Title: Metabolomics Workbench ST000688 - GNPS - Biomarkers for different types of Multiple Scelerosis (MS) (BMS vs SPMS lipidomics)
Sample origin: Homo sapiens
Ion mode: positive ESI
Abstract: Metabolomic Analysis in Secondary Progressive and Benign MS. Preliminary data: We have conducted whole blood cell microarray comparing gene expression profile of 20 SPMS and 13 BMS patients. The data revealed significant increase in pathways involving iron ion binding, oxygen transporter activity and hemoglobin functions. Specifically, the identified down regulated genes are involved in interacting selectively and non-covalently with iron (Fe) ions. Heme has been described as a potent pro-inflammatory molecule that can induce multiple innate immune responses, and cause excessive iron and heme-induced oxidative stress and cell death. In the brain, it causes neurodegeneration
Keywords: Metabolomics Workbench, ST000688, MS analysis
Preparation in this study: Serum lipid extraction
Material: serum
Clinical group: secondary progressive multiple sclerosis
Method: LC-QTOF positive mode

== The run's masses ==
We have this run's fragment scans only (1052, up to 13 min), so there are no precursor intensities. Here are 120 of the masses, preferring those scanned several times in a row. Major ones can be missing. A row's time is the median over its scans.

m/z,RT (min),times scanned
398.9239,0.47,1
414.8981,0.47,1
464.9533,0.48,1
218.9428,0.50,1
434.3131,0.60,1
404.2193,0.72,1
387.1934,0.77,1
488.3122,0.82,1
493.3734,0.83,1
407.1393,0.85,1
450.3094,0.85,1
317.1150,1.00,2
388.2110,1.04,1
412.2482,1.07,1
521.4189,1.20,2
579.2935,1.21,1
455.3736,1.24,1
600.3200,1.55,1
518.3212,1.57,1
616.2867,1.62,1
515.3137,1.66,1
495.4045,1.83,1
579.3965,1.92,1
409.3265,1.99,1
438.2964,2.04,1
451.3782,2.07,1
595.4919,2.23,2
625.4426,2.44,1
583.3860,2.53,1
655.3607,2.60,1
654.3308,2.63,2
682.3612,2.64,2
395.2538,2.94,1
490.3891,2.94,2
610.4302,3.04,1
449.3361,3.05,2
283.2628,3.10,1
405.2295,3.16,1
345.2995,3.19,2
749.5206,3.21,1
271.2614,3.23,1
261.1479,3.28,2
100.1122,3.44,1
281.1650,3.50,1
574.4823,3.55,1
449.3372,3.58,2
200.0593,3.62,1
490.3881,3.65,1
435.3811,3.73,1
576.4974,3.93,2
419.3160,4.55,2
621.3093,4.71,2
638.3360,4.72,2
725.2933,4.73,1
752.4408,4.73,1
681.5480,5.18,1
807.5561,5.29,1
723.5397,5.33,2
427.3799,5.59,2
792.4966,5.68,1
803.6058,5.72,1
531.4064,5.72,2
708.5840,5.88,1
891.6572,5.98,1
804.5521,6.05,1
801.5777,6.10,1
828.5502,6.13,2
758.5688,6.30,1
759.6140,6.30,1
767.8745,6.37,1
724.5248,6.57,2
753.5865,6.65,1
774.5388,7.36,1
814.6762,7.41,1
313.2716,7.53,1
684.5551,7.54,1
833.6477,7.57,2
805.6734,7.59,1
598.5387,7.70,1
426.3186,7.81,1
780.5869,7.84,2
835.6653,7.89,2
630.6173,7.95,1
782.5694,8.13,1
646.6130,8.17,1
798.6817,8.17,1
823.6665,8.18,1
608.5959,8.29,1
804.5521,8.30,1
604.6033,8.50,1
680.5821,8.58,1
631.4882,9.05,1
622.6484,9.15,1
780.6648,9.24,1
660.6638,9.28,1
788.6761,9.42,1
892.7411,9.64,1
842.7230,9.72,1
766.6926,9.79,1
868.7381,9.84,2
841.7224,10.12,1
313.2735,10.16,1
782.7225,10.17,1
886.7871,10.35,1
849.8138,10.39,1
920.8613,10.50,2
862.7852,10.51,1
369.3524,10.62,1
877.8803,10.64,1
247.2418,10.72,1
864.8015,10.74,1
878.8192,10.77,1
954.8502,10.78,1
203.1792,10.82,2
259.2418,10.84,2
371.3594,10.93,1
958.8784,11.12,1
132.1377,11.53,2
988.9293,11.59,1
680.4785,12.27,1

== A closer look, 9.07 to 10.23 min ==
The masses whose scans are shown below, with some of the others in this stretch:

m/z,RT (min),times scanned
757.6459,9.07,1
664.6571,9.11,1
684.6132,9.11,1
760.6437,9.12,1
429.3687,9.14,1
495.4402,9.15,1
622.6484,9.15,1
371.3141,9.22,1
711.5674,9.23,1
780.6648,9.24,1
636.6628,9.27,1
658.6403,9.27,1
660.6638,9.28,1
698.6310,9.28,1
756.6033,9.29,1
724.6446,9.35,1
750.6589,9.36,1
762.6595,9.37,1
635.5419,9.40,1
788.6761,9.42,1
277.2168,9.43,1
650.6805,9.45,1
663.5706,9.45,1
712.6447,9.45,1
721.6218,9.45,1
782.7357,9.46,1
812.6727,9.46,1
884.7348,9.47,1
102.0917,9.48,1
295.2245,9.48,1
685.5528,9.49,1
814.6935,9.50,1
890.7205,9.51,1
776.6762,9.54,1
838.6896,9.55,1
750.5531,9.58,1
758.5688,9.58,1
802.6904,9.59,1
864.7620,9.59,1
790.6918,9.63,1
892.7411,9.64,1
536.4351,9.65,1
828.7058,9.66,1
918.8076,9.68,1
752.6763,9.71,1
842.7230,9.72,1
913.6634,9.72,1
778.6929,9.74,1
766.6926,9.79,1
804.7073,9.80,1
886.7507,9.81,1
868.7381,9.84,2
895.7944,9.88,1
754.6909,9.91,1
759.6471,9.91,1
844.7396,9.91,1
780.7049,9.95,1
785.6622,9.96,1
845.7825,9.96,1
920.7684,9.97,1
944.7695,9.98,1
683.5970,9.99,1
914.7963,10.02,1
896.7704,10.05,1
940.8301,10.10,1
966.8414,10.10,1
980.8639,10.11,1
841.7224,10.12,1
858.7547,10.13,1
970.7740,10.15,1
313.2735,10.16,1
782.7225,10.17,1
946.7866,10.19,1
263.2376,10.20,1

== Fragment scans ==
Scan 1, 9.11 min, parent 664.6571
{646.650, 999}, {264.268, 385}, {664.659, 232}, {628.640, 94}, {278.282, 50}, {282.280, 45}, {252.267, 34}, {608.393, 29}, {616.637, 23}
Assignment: The fragments point to ceramide: Cer 18:1;O2/25:0, C43H85NO3, [M+H]+. Double-bond positions are not determined.
Peaks: 664.659: precursor | 646.650: C43H84NO2+ loss of H2O | 628.640: C43H82NO+ loss of 2 H2O | 282.280: C18H36NO+ | 278.282: C19H36N+ | 264.268: C18H34N+

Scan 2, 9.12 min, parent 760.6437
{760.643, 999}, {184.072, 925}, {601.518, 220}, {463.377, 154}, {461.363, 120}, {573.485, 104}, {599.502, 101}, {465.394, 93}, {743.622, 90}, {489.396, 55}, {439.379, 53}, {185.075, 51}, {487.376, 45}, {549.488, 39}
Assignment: Lipid: TG 44:4 (C47H82O6, [M+NH4]+).
Peaks: 760.643: precursor | 743.622: C47H83O6+ loss of NH3 | 601.518: C39H69O4+ | 599.502: C39H67O4+ | 573.485: C37H65O4+ | 549.488: C35H65O4+ | 489.396: C31H53O4+ | 487.376: C31H51O4+ | 465.394: C29H53O4+ | 463.377: C29H51O4+ | 461.363: C29H49O4+ | 439.379: C27H51O4+

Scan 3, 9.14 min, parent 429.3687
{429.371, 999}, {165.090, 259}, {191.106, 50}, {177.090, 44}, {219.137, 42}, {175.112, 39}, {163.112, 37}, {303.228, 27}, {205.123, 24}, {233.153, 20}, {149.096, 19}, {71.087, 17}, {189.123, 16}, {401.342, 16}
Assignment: Formula candidates: C24H49N2O4+ 0.74. Top candidate: [M+H]+ of C24H48N2O4. Assuming C24H49N2O4+: fragment formulas: 303.228 C15H31N2O4+, 233.153 C15H21O2+, 219.137 C14H19O2+, 205.123 C13H17O2+, 191.106 C12H15O2+, 189.123 C8H17N2O3+, 177.090 C11H13O2+, 175.112 C12H15O+, 165.090 C10H13O2+, 163.112 C11H15O+, 149.096 C10H13O+, 71.087 C5H11+.

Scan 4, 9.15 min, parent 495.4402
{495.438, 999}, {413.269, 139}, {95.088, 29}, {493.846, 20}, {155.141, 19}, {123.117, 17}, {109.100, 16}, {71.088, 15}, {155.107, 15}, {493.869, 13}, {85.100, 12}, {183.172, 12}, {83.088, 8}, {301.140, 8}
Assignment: Ion formula probably C31H59O4+.

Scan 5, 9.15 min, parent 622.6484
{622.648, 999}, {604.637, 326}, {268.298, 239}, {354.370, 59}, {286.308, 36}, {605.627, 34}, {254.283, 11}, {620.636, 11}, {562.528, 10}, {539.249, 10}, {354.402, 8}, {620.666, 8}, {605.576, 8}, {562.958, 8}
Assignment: Ion C41H84NO2+, likely [M+H]+ of C41H83NO2; structure open. Confidence 0.97. Likely class: Fatty Acyls.
Peaks: 622.648: precursor | 605.627: C41H81O2+ loss of NH3 | 604.637: C41H82NO+ loss of H2O | 354.370: C23H48NO+ | 286.308: C18H40NO+ | 268.298: C18H38N+
Possible structures for C41H83NO2 [M+H]+ (probability): CCCCCCCCCCCCCCCCCCCCCCC(=O)NC(C)C(O)CCCCCCCCCCCCCCC (in silico) (19%) | none of these (81%)

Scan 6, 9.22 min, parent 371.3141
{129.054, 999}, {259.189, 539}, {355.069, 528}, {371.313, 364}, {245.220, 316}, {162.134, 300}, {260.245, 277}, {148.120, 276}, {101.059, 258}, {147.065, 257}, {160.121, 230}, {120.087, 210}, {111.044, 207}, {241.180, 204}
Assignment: Ion formula probably C22H43O4+. A better scan would help confirm this.

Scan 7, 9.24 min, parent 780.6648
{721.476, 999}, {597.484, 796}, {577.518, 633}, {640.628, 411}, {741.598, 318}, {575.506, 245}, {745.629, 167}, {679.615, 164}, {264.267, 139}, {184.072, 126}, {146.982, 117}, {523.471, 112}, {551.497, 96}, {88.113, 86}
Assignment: Mass differences fit H2O + NH3 to 745.629. By mass alone: 88.113 C5H14N+.

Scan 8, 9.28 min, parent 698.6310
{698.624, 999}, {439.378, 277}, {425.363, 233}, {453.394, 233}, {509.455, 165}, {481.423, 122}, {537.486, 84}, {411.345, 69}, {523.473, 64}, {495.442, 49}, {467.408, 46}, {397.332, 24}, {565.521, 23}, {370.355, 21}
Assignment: Level 3: TG 39:0 | C42H80O6 | [M+NH4]+. Only the total of carbons and double bonds is known.
Peaks: 698.624: precursor | 537.486: C34H65O4+ | 523.473: C33H63O4+ | 509.455: C32H61O4+ | 495.442: C31H59O4+ | 481.423: C30H57O4+ | 467.408: C29H55O4+ | 453.394: C28H53O4+ | 439.378: C27H51O4+ | 425.363: C26H49O4+ | 411.345: C25H47O4+ | 397.332: C24H45O4+

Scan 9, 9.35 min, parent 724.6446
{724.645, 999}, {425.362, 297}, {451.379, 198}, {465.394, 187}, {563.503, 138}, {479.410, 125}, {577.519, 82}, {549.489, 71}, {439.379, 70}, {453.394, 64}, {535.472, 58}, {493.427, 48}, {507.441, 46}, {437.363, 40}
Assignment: Level 3: TG 41:1 | C44H82O6 | [M+NH4]+.
Peaks: 724.645: precursor | 577.519: C37H69O4+ | 563.503: C36H67O4+ | 549.489: C35H65O4+ | 535.472: C34H63O4+ | 507.441: C32H59O4+ | 493.427: C31H57O4+ | 479.410: C30H55O4+ | 465.394: C29H53O4+ | 453.394: C28H53O4+ | 451.379: C28H51O4+ | 439.379: C27H51O4+ | 437.363: C27H49O4+ | 425.362: C26H49O4+

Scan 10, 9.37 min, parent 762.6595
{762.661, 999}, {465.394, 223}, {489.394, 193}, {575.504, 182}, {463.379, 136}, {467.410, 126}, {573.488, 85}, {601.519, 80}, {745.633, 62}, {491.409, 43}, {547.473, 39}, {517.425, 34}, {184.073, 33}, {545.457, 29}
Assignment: triacylglycerol; TG 44:3; C47H84O6; [M+NH4]+. Only the total of carbons and double bonds is known.
Peaks: 762.661: precursor | 745.633: C47H85O6+ loss of NH3 | 601.519: C39H69O4+ | 575.504: C37H67O4+ | 573.488: C37H65O4+ | 547.473: C35H63O4+ | 545.457: C35H61O4+ | 517.425: C33H57O4+ | 491.409: C31H55O4+ | 489.394: C31H53O4+ | 467.410: C29H55O4+ | 465.394: C29H53O4+ | 463.379: C29H51O4+

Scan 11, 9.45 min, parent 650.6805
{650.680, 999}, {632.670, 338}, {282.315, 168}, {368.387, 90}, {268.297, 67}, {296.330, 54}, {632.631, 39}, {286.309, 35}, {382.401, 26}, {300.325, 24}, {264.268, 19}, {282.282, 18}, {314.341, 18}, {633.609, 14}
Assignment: Ion C43H88NO2+, likely [M+H]+ of C43H87NO2; structure open. Confidence 0.92. Likely class: Sphingolipids.
Peaks: 650.680: precursor | 632.670: C43H86NO+ loss of H2O | 382.401: C25H52NO+ | 368.387: C24H50NO+ | 314.341: C20H44NO+ | 300.325: C19H42NO+ | 296.330: C20H42N+ | 286.309: C18H40NO+ | 282.315: C19H40N+ | 268.297: C18H38N+ | 264.268: C18H34N+
Possible structures for C43H87NO2 [M+H]+ (probability): CCCCCCCCCCCCCCCCCCCCCCCC(=O)NC(CC)C(O)CCCCCCCCCCCCCCC (in silico) (8%) | CCCCCCCCCCCCCCCCCCCCCCCC(=O)NC(C)C(O)CCCCCCCCCCCCCCCC (in silico) (7%) | none of these (85%)

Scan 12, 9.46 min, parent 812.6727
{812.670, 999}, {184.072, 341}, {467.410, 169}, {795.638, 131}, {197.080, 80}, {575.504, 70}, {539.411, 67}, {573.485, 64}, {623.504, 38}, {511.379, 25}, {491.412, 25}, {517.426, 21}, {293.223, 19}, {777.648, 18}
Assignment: Formula only (level 4): ion C51H90NO6+; adduct uncertain.
Peaks: 812.670: precursor | 623.504: C41H67O4+ | 575.504: C37H67O4+ | 573.485: C37H65O4+ | 539.411: C35H55O4+ | 517.426: C33H57O4+ | 511.379: C33H51O4+ | 467.410: C29H55O4+ | 197.080: C10H13O4+

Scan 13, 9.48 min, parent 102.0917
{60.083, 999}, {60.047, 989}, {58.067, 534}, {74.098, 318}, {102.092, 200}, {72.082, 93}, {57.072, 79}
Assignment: Ion formula probably C5H12NO+.

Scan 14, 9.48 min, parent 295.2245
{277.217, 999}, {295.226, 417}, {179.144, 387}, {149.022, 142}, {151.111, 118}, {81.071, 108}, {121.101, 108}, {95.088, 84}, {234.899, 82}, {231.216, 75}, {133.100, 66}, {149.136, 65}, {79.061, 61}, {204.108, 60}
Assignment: Composition C18H31O3+; not identified further. Confidence 1.00.
Peaks: 295.226: precursor | 277.217: C18H29O2+ loss of H2O | 179.144: C12H19O+ | 151.111: C10H15O+ | 133.100: C10H13+ | 121.101: C9H13+ | 81.071: C6H9+

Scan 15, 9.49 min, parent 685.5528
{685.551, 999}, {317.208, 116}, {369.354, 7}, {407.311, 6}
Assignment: Ion C45H74NaO3+, likely [M+Na]+ of C45H74O3; structure open. Confidence 0.91. Likely class: Steroids and steroid derivatives. Another ion of the same compound would help confirm this.
Peaks: 685.551: precursor | 317.208: C18H30NaO3+

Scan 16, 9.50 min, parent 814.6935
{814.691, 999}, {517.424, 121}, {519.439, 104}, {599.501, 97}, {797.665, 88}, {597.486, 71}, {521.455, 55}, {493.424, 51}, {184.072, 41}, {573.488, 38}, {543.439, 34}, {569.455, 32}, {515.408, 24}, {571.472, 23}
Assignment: [M+NH4]+ of TG 48:5, C51H88O6 (rule-based lipid annotation).
Peaks: 814.691: precursor | 797.665: C51H89O6+ loss of NH3 | 599.501: C39H67O4+ | 597.486: C39H65O4+ | 573.488: C37H65O4+ | 571.472: C37H63O4+ | 569.455: C37H61O4+ | 543.439: C35H59O4+ | 521.455: C33H61O4+ | 519.439: C33H59O4+ | 517.424: C33H57O4+ | 515.408: C33H55O4+ | 493.424: C31H57O4+

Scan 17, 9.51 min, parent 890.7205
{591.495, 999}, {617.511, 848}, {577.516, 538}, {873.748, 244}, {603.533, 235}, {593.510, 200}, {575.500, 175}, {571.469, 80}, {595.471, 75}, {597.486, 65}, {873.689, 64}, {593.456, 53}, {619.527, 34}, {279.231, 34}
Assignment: Ion formula probably C57H96NO6+.
Peaks: 873.689: C57H93O6+ loss of NH3 | 617.511: C39H69O5+ | 603.533: C39H71O4+ | 597.486: C39H65O4+ | 595.471: C39H63O4+ | 593.510: C37H69O5+ | 593.456: C39H61O4+ | 591.495: C37H67O5+ | 577.516: C37H69O4+ | 575.500: C37H67O4+ | 571.469: C37H63O4+

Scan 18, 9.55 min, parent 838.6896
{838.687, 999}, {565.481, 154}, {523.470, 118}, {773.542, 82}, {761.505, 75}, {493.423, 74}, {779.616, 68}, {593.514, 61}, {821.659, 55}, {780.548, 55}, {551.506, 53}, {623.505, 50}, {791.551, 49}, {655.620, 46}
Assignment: Composition C53H92NO6+; not identified further. Confidence 0.92. Likely class: Glycerolipids. A better scan would help confirm this.
Peaks: 838.687: precursor | 821.659: C53H89O6+ loss of NH3 | 779.616: C50H83O6+ loss of C3H9N | 623.505: C41H67O4+ | 593.514: C37H69O5+ | 565.481: C35H65O5+ | 523.470: C33H63O4+ | 493.423: C31H57O4+

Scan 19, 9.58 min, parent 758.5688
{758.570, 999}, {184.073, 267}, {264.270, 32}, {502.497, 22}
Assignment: Ion C42H81NO8P+, likely [M+H]+ of C42H80NO8P; structure open. Confidence 0.98. Likely class: Glycerophospholipids.
Peaks: 758.570: precursor | 502.497: C34H64NO+ | 264.270: C18H34N+ | 184.073: C5H15NO4P+

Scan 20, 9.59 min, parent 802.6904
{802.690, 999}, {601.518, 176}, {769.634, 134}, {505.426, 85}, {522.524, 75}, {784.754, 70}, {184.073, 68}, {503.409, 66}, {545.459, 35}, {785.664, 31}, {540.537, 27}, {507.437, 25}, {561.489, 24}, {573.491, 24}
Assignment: Precursor ion composition C50H92NO6+; no structure assigned.
Peaks: 802.690: precursor | 785.664: C50H89O6+ loss of NH3 | 601.518: C39H69O4+ | 573.491: C37H65O4+ | 561.489: C36H65O4+ | 545.459: C35H61O4+ | 540.537: C34H70NO3+ | 522.524: C34H68NO2+ | 507.437: C32H59O4+ | 505.426: C32H57O4+ | 503.409: C32H55O4+

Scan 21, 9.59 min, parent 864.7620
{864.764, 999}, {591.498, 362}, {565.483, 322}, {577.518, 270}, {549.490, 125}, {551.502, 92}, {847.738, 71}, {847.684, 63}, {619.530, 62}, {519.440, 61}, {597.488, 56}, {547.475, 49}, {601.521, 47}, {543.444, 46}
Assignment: Ion formula probably C53H102NO7+.
Peaks: 864.764: precursor | 847.738: C53H99O7+ loss of NH3 | 619.530: C39H71O5+ | 591.498: C37H67O5+ | 577.518: C37H69O4+ | 565.483: C35H65O5+ | 551.502: C35H67O4+ | 549.490: C35H65O4+ | 547.475: C35H63O4+ | 519.440: C33H59O4+

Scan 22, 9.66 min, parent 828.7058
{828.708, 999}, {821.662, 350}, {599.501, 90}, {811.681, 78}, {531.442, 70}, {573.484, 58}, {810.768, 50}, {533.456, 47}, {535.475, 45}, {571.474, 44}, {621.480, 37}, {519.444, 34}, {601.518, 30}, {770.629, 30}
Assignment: [M+NH4]+ of TG 49:5, C52H90O6 (rule-based lipid annotation).
Peaks: 828.708: precursor | 811.681: C52H91O6+ loss of NH3 | 770.629: C48H84NO6+ loss of C4H10 | 601.518: C39H69O4+ | 599.501: C39H67O4+ | 573.484: C37H65O4+ | 571.474: C37H63O4+ | 533.456: C34H61O4+ | 531.442: C34H59O4+

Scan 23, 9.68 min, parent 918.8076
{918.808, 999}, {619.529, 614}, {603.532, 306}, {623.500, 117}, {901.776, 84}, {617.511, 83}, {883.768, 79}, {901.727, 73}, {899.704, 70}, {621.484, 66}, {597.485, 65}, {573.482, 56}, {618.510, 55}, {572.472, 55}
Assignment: Ion formula probably C57H108NO7+.
Peaks: 918.808: precursor | 883.768: C57H103O6+ loss of H2O + NH3 | 619.529: C39H71O5+ | 618.510: C38H68NO5+ | 617.511: C39H69O5+ | 603.532: C39H71O4+

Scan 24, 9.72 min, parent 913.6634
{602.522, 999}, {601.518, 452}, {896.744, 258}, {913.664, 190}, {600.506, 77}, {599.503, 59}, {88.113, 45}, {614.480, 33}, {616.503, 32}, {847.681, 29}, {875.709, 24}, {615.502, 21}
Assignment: Ion formula probably C57H94KO6+. Another ion of the same compound would help confirm this. Confidence 0.51.
Peaks: 913.664: precursor | 601.518: C39H69O4+ | 599.503: C39H67O4+

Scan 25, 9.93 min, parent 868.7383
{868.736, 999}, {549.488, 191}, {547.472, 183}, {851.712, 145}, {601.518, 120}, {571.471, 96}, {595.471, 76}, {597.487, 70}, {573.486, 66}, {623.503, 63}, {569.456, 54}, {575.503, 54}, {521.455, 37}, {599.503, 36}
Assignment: triacylglycerol; TG 52:6; C55H94O6; [M+NH4]+.
Peaks: 868.736: precursor | 851.712: C55H95O6+ loss of NH3 | 623.503: C41H67O4+ | 601.518: C39H69O4+ | 599.503: C39H67O4+ | 597.487: C39H65O4+ | 595.471: C39H63O4+ | 575.503: C37H67O4+ | 573.486: C37H65O4+ | 571.471: C37H63O4+ | 569.456: C37H61O4+ | 549.488: C35H65O4+ | 547.472: C35H63O4+ | 521.455: C33H61O4+

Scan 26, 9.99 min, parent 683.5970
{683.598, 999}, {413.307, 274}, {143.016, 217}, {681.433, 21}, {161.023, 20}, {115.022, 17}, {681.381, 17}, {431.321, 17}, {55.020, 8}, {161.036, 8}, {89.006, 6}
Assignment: [M+H]+ of C42H82O4S; a weak lead is octadecyl 3-(3-octadecoxy-3-oxopropyl)sulfanylpropanoate, CCCCCCCCCCCCCCCCCCOC(=O)CCSCCC(=O)OCCCCCCCCCCCCCCCCCC or something close to it. Confidence 0.61.
Peaks: 683.598: precursor | 431.321: C24H47O4S+ | 413.307: C24H45O3S+ | 143.016: C6H7O2S+ | 115.022: C5H7OS+

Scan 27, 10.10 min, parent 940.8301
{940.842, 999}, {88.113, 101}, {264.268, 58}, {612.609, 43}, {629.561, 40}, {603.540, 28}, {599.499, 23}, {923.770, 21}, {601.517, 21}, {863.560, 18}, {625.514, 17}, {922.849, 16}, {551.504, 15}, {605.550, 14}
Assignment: Ion formula probably C60H110NO6+. Confidence 0.81. Likely class: Glycerolipids.
Peaks: 940.842: precursor | 625.514: C41H69O4+ | 612.609: C42H78NO+ | 605.550: C39H73O4+ | 601.517: C39H69O4+ | 599.499: C39H67O4+ | 551.504: C35H67O4+ | 264.268: C18H34N+

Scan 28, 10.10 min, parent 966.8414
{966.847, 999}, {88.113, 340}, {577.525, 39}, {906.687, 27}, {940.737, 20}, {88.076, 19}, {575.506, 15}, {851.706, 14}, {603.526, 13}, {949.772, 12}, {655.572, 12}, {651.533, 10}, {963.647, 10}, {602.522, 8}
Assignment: Ion formula probably C62H112NO6+. A better scan would help confirm this. Confidence 0.69.
Peaks: 966.847: precursor | 851.706: C55H95O6+

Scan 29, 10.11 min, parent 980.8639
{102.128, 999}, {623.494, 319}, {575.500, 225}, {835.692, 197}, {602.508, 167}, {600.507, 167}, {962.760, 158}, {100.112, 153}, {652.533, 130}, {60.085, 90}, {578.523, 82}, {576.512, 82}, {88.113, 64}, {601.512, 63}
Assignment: Ion formula probably C63H114NO6+. Confidence 0.87. Likely class: Glycerolipids.
Peaks: 652.533: C42H70NO4+ | 576.512: C40H66NO+ | 575.500: C37H67O4+

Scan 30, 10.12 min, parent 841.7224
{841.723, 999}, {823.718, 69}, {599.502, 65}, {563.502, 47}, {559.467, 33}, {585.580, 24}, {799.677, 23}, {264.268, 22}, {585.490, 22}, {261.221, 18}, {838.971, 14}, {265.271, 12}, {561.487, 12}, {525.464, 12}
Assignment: Ion formula probably C54H97O6+.
Peaks: 841.723: precursor | 823.718: C54H95O5+ loss of H2O | 799.677: C51H91O6+ loss of C3H6 | 599.502: C39H67O4+ | 585.580: C37H77O4+ | 585.490: C38H65O4+ | 563.502: C36H67O4+ | 561.487: C36H65O4+ | 559.467: C36H63O4+ | 525.464: C36H61O2+ | 261.221: C18H29O+

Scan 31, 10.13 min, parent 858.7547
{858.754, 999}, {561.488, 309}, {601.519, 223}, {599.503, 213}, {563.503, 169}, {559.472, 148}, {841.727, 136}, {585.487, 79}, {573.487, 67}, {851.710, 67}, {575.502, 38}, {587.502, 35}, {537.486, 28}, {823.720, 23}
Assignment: [M+NH4]+ of TG 51:4, C54H96O6 (rule-based lipid annotation).
Peaks: 858.754: precursor | 841.727: C54H97O6+ loss of NH3 | 823.720: C54H95O5+ loss of H2O + NH3 | 601.519: C39H69O4+ | 599.503: C39H67O4+ | 587.502: C38H67O4+ | 585.487: C38H65O4+ | 575.502: C37H67O4+ | 573.487: C37H65O4+ | 563.503: C36H67O4+ | 561.488: C36H65O4+ | 559.472: C36H63O4+ | 537.486: C34H65O4+

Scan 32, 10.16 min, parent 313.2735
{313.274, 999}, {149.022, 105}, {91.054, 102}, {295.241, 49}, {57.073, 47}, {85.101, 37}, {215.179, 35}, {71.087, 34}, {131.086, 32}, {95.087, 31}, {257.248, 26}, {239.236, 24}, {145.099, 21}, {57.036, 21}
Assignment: By mass alone: 91.054 C7H7+, 85.101 C6H13+. Possible markers: 91.054 (benzyl or tropylium).

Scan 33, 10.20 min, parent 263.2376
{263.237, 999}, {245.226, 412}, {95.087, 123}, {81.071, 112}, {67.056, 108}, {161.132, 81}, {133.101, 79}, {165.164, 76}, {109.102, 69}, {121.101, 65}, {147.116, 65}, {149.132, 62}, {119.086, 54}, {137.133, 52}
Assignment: Composition C18H31O+; not identified further. Confidence 1.00. Likely class: Fatty Acyls.
Peaks: 263.237: precursor | 245.226: C18H29+ loss of H2O | 165.164: C12H21+ loss of C6H10O | 161.132: C12H17+ | 149.132: C11H17+ | 147.116: C11H15+ | 137.133: C10H17+ | 133.101: C10H13+ | 121.101: C9H13+ | 119.086: C9H11+ | 81.071: C6H9+

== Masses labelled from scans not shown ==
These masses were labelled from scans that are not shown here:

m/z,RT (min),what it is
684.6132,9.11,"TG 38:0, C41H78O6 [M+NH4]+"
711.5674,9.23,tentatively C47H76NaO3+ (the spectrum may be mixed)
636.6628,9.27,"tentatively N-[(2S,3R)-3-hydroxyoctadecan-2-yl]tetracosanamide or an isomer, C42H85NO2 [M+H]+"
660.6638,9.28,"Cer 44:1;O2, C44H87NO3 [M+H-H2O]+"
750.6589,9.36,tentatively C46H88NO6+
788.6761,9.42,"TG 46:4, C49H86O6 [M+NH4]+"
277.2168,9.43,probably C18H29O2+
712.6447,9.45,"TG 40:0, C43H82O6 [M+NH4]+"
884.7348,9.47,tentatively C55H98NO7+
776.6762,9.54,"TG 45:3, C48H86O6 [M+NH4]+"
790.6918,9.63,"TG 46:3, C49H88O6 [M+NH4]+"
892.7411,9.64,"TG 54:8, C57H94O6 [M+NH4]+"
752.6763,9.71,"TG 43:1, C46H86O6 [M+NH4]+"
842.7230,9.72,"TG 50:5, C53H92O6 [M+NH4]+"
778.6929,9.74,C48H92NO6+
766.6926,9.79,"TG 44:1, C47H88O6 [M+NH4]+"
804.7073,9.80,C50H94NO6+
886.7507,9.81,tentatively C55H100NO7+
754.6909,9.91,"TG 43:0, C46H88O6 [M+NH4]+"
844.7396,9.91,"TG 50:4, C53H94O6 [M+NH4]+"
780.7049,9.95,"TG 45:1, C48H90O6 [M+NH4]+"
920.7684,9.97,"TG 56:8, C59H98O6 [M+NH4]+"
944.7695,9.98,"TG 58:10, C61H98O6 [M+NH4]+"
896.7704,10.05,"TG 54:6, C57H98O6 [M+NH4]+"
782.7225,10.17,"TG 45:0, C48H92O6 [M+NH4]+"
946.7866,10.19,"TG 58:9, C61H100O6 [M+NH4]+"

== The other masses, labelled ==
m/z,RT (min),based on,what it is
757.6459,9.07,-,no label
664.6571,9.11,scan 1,"Cer 18:1;O2/25:0, C43H85NO3 [M+H]+"
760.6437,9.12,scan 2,"TG 44:4, C47H82O6 [M+NH4]+"
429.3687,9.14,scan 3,no label
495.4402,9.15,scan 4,tentatively C31H59O4+
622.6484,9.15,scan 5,probably C41H83NO2 [M+H]+
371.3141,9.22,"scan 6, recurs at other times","tentatively C22H43O4+ (perhaps background, or a peak's tail)"
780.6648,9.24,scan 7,no label
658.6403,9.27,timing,probably [M+Na]+ of the molecule that gives 636.6628 (C42H85NO2)
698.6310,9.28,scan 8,"TG 39:0, C42H80O6 [M+NH4]+"
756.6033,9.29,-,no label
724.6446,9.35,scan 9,"TG 41:1, C44H82O6 [M+NH4]+"
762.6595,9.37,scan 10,"TG 44:3, C47H84O6 [M+NH4]+"
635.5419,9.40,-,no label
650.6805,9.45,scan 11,probably C43H87NO2 [M+H]+
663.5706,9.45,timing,probably [M+H]+ of the molecule that gives 685.5528 (C45H74O3)
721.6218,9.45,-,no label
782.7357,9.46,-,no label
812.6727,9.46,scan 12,C51H90NO6+
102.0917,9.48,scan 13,tentatively C5H12NO+
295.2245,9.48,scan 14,C18H31O3+
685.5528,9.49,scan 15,probably C45H74O3 [M+Na]+
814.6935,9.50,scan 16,"TG 48:5, C51H88O6 [M+NH4]+"
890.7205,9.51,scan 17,tentatively C57H96NO6+
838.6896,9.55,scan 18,probably C53H92NO6+
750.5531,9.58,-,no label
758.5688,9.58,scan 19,probably C42H80NO8P [M+H]+
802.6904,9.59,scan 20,C50H92NO6+
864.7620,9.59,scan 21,tentatively C53H102NO7+
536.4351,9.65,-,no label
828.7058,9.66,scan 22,"TG 49:5, C52H90O6 [M+NH4]+"
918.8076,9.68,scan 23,tentatively C57H108NO7+
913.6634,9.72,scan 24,tentatively C57H94KO6+
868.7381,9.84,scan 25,"TG 52:6, C55H94O6 [M+NH4]+"
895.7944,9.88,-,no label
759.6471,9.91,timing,probably [M+Na]+ of the molecule that gives 754.6909 (TG 43:0)
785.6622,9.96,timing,probably [M+Na]+ of the molecule that gives 780.7049 (TG 45:1)
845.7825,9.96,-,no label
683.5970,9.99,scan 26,"tentatively octadecyl 3-(3-octadecoxy-3-oxopropyl)sulfanylpropanoate or an isomer, C42H82O4S [M+H]+, usually a lab contaminant"
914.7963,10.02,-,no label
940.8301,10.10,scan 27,tentatively C60H110NO6+
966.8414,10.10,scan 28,tentatively C62H112NO6+
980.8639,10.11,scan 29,tentatively C63H114NO6+
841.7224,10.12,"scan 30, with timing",probably [M+H]+ of the molecule that gives 858.7547 (TG 51:4)
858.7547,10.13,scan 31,"TG 51:4, C54H96O6 [M+NH4]+"
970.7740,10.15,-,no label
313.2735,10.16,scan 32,no label
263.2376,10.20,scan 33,C18H31O+

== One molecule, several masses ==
- At 9.27 min, 2 masses probably come from one molecule, tentatively N-[(2S,3R)-3-hydroxyoctadecan-2-yl]tetracosanamide or an isomer (C42H85NO2): 636.6628 [M+H]+ and 658.6403 [M+Na]+.
- At 9.49 min, 2 masses probably come from one molecule, C45H74O3: 685.5528 [M+Na]+ and 663.5706 [M+H]+.
- At 9.91 min, 2 masses probably come from one molecule, TG 43:0 (C46H88O6): 754.6909 [M+NH4]+ and 759.6471 [M+Na]+.
- At 9.95 min, 2 masses probably come from one molecule, TG 45:1 (C48H90O6): 780.7049 [M+NH4]+ and 785.6622 [M+Na]+.
- At 10.13 min, 2 masses probably come from one molecule, TG 51:4 (C54H96O6): 858.7547 [M+NH4]+ and 841.7224 [M+H]+.